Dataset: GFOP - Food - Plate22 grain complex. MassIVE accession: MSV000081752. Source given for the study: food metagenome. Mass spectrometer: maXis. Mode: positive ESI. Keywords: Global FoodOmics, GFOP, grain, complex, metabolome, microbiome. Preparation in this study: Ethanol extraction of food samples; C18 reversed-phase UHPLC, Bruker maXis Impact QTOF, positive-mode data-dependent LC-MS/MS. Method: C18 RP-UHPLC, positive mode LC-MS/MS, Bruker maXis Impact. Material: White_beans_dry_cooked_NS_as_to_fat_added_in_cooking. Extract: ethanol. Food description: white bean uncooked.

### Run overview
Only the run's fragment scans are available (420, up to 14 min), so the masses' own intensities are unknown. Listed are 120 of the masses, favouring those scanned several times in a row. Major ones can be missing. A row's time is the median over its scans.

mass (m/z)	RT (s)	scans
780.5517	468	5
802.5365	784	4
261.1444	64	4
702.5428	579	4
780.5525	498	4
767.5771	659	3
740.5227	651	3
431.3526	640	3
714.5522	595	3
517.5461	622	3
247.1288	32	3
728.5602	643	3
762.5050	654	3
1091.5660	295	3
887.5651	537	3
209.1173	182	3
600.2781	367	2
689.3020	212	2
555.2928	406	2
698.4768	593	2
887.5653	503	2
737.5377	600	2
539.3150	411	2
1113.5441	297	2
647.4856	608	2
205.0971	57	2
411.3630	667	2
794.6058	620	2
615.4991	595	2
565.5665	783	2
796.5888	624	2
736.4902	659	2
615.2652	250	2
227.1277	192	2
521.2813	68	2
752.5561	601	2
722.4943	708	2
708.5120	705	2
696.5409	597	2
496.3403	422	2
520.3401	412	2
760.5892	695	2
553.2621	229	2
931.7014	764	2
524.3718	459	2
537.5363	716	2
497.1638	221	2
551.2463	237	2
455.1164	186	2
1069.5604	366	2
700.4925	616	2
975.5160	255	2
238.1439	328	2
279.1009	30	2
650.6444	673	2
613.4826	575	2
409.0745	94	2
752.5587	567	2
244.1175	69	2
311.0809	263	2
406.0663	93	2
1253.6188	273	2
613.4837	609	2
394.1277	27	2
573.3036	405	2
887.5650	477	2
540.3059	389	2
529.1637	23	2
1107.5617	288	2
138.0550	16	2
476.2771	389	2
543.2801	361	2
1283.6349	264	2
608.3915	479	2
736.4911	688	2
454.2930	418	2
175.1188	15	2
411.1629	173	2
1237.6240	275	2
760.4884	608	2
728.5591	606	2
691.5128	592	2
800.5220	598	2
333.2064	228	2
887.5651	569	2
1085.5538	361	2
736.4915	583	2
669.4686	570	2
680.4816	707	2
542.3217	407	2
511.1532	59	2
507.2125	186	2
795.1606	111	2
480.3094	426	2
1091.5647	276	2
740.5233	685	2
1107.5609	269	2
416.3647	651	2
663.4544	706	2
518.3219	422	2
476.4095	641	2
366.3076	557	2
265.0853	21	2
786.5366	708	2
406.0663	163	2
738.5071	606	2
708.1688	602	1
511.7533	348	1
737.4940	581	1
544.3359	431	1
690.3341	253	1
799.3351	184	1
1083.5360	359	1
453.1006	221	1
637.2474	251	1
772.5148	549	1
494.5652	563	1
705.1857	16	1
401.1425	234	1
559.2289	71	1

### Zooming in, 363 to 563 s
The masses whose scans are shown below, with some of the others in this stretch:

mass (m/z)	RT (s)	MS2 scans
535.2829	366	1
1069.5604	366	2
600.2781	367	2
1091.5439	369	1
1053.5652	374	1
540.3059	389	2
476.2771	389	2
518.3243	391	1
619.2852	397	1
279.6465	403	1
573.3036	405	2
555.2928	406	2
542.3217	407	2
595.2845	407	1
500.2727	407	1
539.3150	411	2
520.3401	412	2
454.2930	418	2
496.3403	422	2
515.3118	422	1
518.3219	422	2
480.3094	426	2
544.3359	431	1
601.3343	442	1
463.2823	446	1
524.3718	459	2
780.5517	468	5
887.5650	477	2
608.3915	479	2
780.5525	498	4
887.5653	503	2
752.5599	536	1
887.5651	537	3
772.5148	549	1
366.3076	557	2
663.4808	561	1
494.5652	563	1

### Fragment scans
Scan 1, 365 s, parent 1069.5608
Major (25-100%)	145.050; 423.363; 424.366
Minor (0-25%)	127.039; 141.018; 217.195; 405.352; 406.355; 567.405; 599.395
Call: Likely Soyasaponin bg, CC1=C(O)C(=O)CC(OC2CC(C)(C)CC3C4=CCC5C6(C)CCC(OC7OC(C(=O)O)C(O)C(O)C7OC7OC(CO)C(O)C(O)C7OC7OC(C)C(O)C(O)C7O)C(C)(CO)C6CCC5(C)C4(C)CCC23C)O1 or a close isomer (C54H84O21, [M+H]+). (p = 0.72).
Fragment ions: 127.039 C6H7O3+ | 141.018 C6H5O4+ | 145.050 C6H9O4+ | 217.195 C16H25+ | 405.352 C30H45+ | 423.363 C30H47O+ | 599.395 C36H55O7+

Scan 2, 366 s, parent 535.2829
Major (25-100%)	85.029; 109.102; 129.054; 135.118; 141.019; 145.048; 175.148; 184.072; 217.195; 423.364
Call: Low-mass fragments fit 141.019 C6H5O4+, 109.102 C8H13+.

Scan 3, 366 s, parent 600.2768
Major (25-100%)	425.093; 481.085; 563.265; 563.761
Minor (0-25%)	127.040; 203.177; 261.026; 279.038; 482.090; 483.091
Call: Low-mass fragments fit 127.040 C6H7O3+.

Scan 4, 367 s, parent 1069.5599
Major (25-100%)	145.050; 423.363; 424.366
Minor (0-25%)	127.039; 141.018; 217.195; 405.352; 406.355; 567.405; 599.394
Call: Likely Soyasaponin bg, CC1=C(O)C(=O)CC(OC2CC(C)(C)CC3C4=CCC5C6(C)CCC(OC7OC(C(=O)O)C(O)C(O)C7OC7OC(CO)C(O)C(O)C7OC7OC(C)C(O)C(O)C7O)C(C)(CO)C6CCC5(C)C4(C)CCC23C)O1 or a close isomer (C54H84O21, [M+H]+). (p = 0.72).
Fragment ions: 127.039 C6H7O3+ | 141.018 C6H5O4+ | 145.050 C6H9O4+ | 217.195 C16H25+ | 405.352 C30H45+ | 423.363 C30H47O+ | 599.394 C36H55O7+

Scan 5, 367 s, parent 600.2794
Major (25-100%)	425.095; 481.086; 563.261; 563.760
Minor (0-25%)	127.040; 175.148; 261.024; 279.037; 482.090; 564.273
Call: Not annotated.

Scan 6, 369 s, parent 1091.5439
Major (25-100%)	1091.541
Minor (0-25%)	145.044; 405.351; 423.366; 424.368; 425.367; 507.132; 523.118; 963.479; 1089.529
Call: Comes out with scan 1, and the two masses fit one molecule, C54H84O21, as [M+H]+ there and [M+Na]+ here. That would make the ion C54H84NaO21+.

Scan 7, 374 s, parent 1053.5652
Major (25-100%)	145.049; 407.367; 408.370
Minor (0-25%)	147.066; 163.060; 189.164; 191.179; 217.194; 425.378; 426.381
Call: [M+H-2H2O]+ of C54H88O22; a weak lead is CC1OC(OC2C(OC3C(OC4CCC5(C)C(CCC6(C)C5CC=C5C7CC(C)(C)CC(O)C7(C)CCC56C)C4(C)C)OC(C(=O)O)C(O)C3O)OC(CO)C(O)C2OC2OC(CO)C(O)C(O)C2O)C(O)C(O)C1O or something close to it. (p = 0.51).
Fragment ions: 145.049 C6H9O4+ | 147.066 C6H11O4+ | 163.060 C6H11O5+ | 189.164 C14H21+ | 191.179 C14H23+ | 407.367 C30H47+ | 425.378 C30H49O+
Structure candidates for C54H88O22 [M+H-2H2O]+, most likely first: CC1OC(OC2C(OC3C(OC4CCC5(C)C(CCC6(C)C5CC=C5C7CC(C)(C)CC(O)C7(C)CCC56C)C4(C)C)OC(C(=O)O)C(O)C3O)OC(CO)C(O)C2OC2OC(CO)C(O)C(O)C2O)C(O)C(O)C1O: 8% | CC1OC(OC2C(OC3C(OC4CCC5(C)C(CCC6(C)C5CC=C5C7CC(C)(C)CC(OC8OC(CO)C(O)C(O)C8O)C7(C)CCC56C)C4(C)C)OC(C(=O)O)C(O)C3O)OC(CO)C(O)C2O)C(O)C(O)C1O: 5% | none of these: 87%

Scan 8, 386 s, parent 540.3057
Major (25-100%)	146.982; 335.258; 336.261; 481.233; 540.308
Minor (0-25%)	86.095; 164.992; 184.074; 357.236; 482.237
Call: Ion C26H48NNaO7P+, likely [M+Na]+ of C26H48NO7P; structure open. (p = 0.98).
Fragment ions: 146.982 C2H5NaO4P+ | 164.992 C2H7NaO5P+ | 335.258 C21H35O3+ | 481.233 C23H39NaO7P+ loss of C3H9N | 540.308 C26H48NNaO7P+ (precursor)

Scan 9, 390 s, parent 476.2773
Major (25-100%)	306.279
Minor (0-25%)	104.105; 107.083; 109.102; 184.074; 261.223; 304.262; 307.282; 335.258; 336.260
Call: Ion formula C23H43NO7P+; adduct and structure open. (p = 1.00).
Fragment ions: 184.074 C5H15NO4P+ | 306.279 C20H36NO+ | 335.258 C21H35O3+

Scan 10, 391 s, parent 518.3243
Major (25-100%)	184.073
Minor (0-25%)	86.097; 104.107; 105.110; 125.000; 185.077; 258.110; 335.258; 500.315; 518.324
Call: Appears at about the same time as scan 8, and the two masses fit one molecule, C26H48NO7P, as [M+Na]+ there and [M+H]+ here. LPC 18:3, C26H48NO7P, [M+H]+; lysophosphatidylcholine by its class-specific fragments.
Fragment ions: 104.107 C5H14NO+ | 125.000 C2H6O4P+ | 184.073 C5H15NO4P+ | 518.324 C26H49NO7P+ (precursor)

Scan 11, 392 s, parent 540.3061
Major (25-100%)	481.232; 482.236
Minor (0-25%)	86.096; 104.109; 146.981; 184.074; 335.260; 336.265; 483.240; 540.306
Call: Comes out with scan 10, and the two masses fit one molecule, C26H48NO7P, as [M+H]+ there and [M+Na]+ here. The ion is then C26H48NNaO7P+.
Fragment ions: 86.096 C5H12N+ | 335.260 C21H35O3+ | 481.232 C23H39NaO7P+ loss of C3H9N | 540.306 C26H48NNaO7P+ (precursor)

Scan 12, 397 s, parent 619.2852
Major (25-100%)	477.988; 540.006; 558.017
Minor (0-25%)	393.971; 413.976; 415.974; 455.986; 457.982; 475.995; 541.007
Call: Best ion formula, uncertain: C27H49NaO12P+. A better scan would help confirm this. Much of the strong signal is not assigned to this ion.

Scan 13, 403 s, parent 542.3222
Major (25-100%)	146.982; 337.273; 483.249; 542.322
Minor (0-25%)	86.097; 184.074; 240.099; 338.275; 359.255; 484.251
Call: Ion C26H50NNaO7P+, likely [M+Na]+ of C26H50NO7P; structure open. (p = 1.00). Likely class: Glycerophospholipids.
Fragment ions: 86.097 C5H12N+ | 146.982 C2H5NaO4P+ | 337.273 C21H37O3+ | 359.255 C21H36NaO3+ | 483.249 C23H41NaO7P+ loss of C3H9N | 542.322 C26H50NNaO7P+ (precursor)

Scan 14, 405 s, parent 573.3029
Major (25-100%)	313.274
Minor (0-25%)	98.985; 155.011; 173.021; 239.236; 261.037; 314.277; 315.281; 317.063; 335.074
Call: Probably LPI 16:0, C25H49O12P, as [M+H]+. (p = 0.90).
Fragment ions: 155.011 C3H8O5P+ | 313.274 C19H37O3+

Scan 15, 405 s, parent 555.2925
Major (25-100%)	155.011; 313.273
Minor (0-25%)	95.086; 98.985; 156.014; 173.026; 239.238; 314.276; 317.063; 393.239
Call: Comes out with scan 14, and together they fit one molecule, C25H49O12P, as [M+H]+ there and [M+H-H2O]+ here. Probably LPI 16:0, C25H49O12P, as [M+H-H2O]+. (p = 0.74).
Fragment ions: 95.086 C7H11+ | 98.985 H4O4P+ | 155.011 C3H8O5P+ | 239.238 C16H31O+ | 317.063 C9H18O10P+

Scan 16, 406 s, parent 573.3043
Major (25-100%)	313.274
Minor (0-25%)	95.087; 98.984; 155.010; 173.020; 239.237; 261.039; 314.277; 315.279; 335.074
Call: Probably LPI 16:0, C25H49O12P, as [M+H]+. (p = 0.90).
Fragment ions: 155.010 C3H8O5P+ | 313.274 C19H37O3+

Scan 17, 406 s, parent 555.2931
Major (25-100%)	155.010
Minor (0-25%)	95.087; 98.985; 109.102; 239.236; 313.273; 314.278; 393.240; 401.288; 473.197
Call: Appears at about the same time as scan 14, and together they fit one molecule, C25H49O12P, as [M+H]+ there and [M+H-H2O]+ here. Probably LPI 16:0, C25H49O12P, as [M+H-H2O]+. (p = 0.74).
Fragment ions: 95.087 C7H11+ | 98.985 H4O4P+ | 109.102 C8H13+ | 155.010 C3H8O5P+ | 393.240 C19H38O6P+

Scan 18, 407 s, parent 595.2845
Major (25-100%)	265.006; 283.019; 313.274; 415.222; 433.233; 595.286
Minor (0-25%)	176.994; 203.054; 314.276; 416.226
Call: Comes out with scan 14, and the two masses fit one molecule, C25H49O12P, as [M+H]+ there and [M+Na]+ here. Probably LPI 16:0, C25H49O12P, as [M+Na]+. (p = 0.83).
Fragment ions: 283.019 C6H13NaO9P+ | 313.274 C19H37O3+ | 415.222 C19H37NaO6P+ | 433.233 C19H39NaO7P+ | 595.286 C25H49NaO12P+ (precursor)

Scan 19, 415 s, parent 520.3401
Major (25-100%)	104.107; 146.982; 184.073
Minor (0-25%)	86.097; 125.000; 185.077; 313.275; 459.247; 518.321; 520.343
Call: A weak lead: LPC 18:2, C26H50NO7P, [M+H]+. (p = 0.54).
Fragment ions: 86.097 C5H12N+ | 104.107 C5H14NO+ | 125.000 C2H6O4P+ | 184.073 C5H15NO4P+ | 313.275 C19H37O3+ | 520.343 C26H51NO7P+ (precursor)

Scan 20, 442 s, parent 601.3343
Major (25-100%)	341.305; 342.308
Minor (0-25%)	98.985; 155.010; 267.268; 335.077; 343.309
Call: Best ion formula, uncertain: C27H54O12P+. This spectrum alone may not be enough to confirm it. (p = 0.54).
Fragment ions: 98.985 H4O4P+ | 155.010 C3H8O5P+ | 267.268 C18H35O+ | 341.305 C21H41O3+

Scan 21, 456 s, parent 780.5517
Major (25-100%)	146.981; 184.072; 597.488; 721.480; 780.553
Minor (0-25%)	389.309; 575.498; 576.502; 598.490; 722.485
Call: Best ion formula, uncertain: C42H80NNaO8P+. (p = 0.62). Likely class: Glycerophospholipids.
Fragment ions: 146.981 C2H5NaO4P+ | 389.309 C28H39N+• | 721.480 C39H71NaO8P+ loss of C3H9N | 780.553 C42H80NNaO8P+ (precursor)

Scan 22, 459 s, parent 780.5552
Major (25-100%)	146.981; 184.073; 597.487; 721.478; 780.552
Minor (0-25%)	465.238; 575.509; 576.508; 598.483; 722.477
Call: Best ion formula, uncertain: C42H80NNaO8P+. (p = 0.62). Likely class: Glycerophospholipids.
Fragment ions: 146.981 C2H5NaO4P+ | 465.238 C23H39NaO6P+ | 575.509 C40H65NO+• | 721.478 C39H71NaO8P+ loss of C3H9N | 722.477 C38H70NNaO8P+ loss of C4H10 | 780.552 C42H80NNaO8P+ (precursor)

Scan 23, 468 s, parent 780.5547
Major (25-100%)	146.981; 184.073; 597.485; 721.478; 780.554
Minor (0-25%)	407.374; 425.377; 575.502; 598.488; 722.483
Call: Best ion formula, uncertain: C42H80NNaO8P+. (p = 0.62).
Fragment ions: 146.981 C2H5NaO4P+ | 721.478 C39H71NaO8P+ loss of C3H9N | 780.554 C42H80NNaO8P+ (precursor)

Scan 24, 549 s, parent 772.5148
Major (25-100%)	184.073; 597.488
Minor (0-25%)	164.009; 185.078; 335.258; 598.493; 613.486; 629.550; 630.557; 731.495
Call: Ion C41H75NO10P+, likely [M+H]+ of C41H74NO10P; structure open. (p = 0.70).
Fragment ions: 184.073 C5H15NO4P+ | 335.258 C21H35O3+ | 613.486 C39H65O5+

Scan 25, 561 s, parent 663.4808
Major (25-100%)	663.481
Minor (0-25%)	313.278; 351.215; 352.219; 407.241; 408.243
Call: [M+Na]+ of C37H68O8; a weak lead is CCCCCC(O)C=CC1C(O)CC(O)C1CCCCCCC(=O)OCC(O)COC(=O)CCCCCCCCCCC(C)C or something close to it. (p = 0.50).
Fragment ions: 351.215 C18H32NaO5+ | 407.241 C21H36NaO6+ | 663.481 C37H68NaO8+ (precursor)

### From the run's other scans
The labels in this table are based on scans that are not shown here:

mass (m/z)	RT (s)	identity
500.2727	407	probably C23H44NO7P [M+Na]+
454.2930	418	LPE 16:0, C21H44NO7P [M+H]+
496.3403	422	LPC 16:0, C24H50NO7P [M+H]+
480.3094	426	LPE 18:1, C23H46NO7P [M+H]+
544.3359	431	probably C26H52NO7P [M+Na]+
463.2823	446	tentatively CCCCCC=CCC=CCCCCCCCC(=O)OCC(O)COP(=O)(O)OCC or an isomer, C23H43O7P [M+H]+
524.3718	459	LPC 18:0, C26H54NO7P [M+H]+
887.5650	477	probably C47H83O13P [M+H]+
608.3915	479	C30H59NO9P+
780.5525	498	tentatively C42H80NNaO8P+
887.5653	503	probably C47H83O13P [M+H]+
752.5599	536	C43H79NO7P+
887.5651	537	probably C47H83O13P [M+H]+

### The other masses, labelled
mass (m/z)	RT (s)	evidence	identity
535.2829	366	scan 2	unknown
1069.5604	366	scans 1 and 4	likely Soyasaponin bg or an isomer, C54H84O21 [M+H]+
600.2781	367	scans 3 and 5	unknown
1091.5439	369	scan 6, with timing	probably [M+Na]+ of the molecule that gives 1069.5604 (likely Soyasaponin bg or an isomer)
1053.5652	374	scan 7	tentatively CC1OC(OC2C(OC3C(OC4CCC5(C)C(CCC6(C)C5CC=C5C7CC(C)(C)CC(O)C7(C)CCC56C)C4(C)C)OC(C(=O)O)C(O)C3O)OC(CO)C(O)C2OC2OC(CO)C(O)C(O)C2O)C(O)C(O)C1O or an isomer, C54H88O22 [M+H-2H2O]+
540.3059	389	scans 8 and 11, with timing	probably [M+Na]+ of the molecule that gives 518.3243 (LPC 18:3)
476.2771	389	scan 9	C23H43NO7P+
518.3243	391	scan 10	LPC 18:3, C26H48NO7P [M+H]+
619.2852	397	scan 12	tentatively C27H49NaO12P+ (the spectrum may be mixed)
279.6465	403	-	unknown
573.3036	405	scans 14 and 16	likely LPI 16:0, C25H49O12P [M+H]+
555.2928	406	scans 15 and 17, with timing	probably [M+H-H2O]+ of the molecule that gives 573.3036 (likely LPI 16:0)
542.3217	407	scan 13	probably C26H50NO7P [M+Na]+
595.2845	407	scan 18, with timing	probably [M+Na]+ of the molecule that gives 573.3036 (likely LPI 16:0)
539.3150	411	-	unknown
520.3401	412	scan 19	tentatively LPC 18:2, C26H50NO7P [M+H]+
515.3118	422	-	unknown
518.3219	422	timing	probably [M+Na]+ of the molecule that gives 496.3403 (LPC 16:0)
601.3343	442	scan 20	tentatively C27H54O12P+
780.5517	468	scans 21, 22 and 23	tentatively C42H80NNaO8P+
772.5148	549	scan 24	probably C41H74NO10P [M+H]+
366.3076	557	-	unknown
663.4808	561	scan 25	tentatively CCCCCC(O)C=CC1C(O)CC(O)C1CCCCCCC(=O)OCC(O)COC(=O)CCCCCCCCCCC(C)C or an isomer, C37H68O8 [M+Na]+
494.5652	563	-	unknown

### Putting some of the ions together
- At 366 s, 2 masses probably come from one molecule, likely Soyasaponin bg or an isomer (C54H84O21): 1069.5604 [M+H]+ and 1091.5439 [M+Na]+.
- At 391 s, 2 masses probably come from one molecule, LPC 18:3 (C26H48NO7P): 518.3243 [M+H]+ and 540.3059 [M+Na]+.
- At 405 s, 3 masses probably come from one molecule, likely LPI 16:0 (C25H49O12P): 573.3036 [M+H]+, 595.2845 [M+Na]+ and 555.2928 [M+H-H2O]+.
- At 422 s, 2 masses probably come from one molecule, LPC 16:0 (C24H50NO7P): 496.3403 [M+H]+ and 518.3219 [M+Na]+.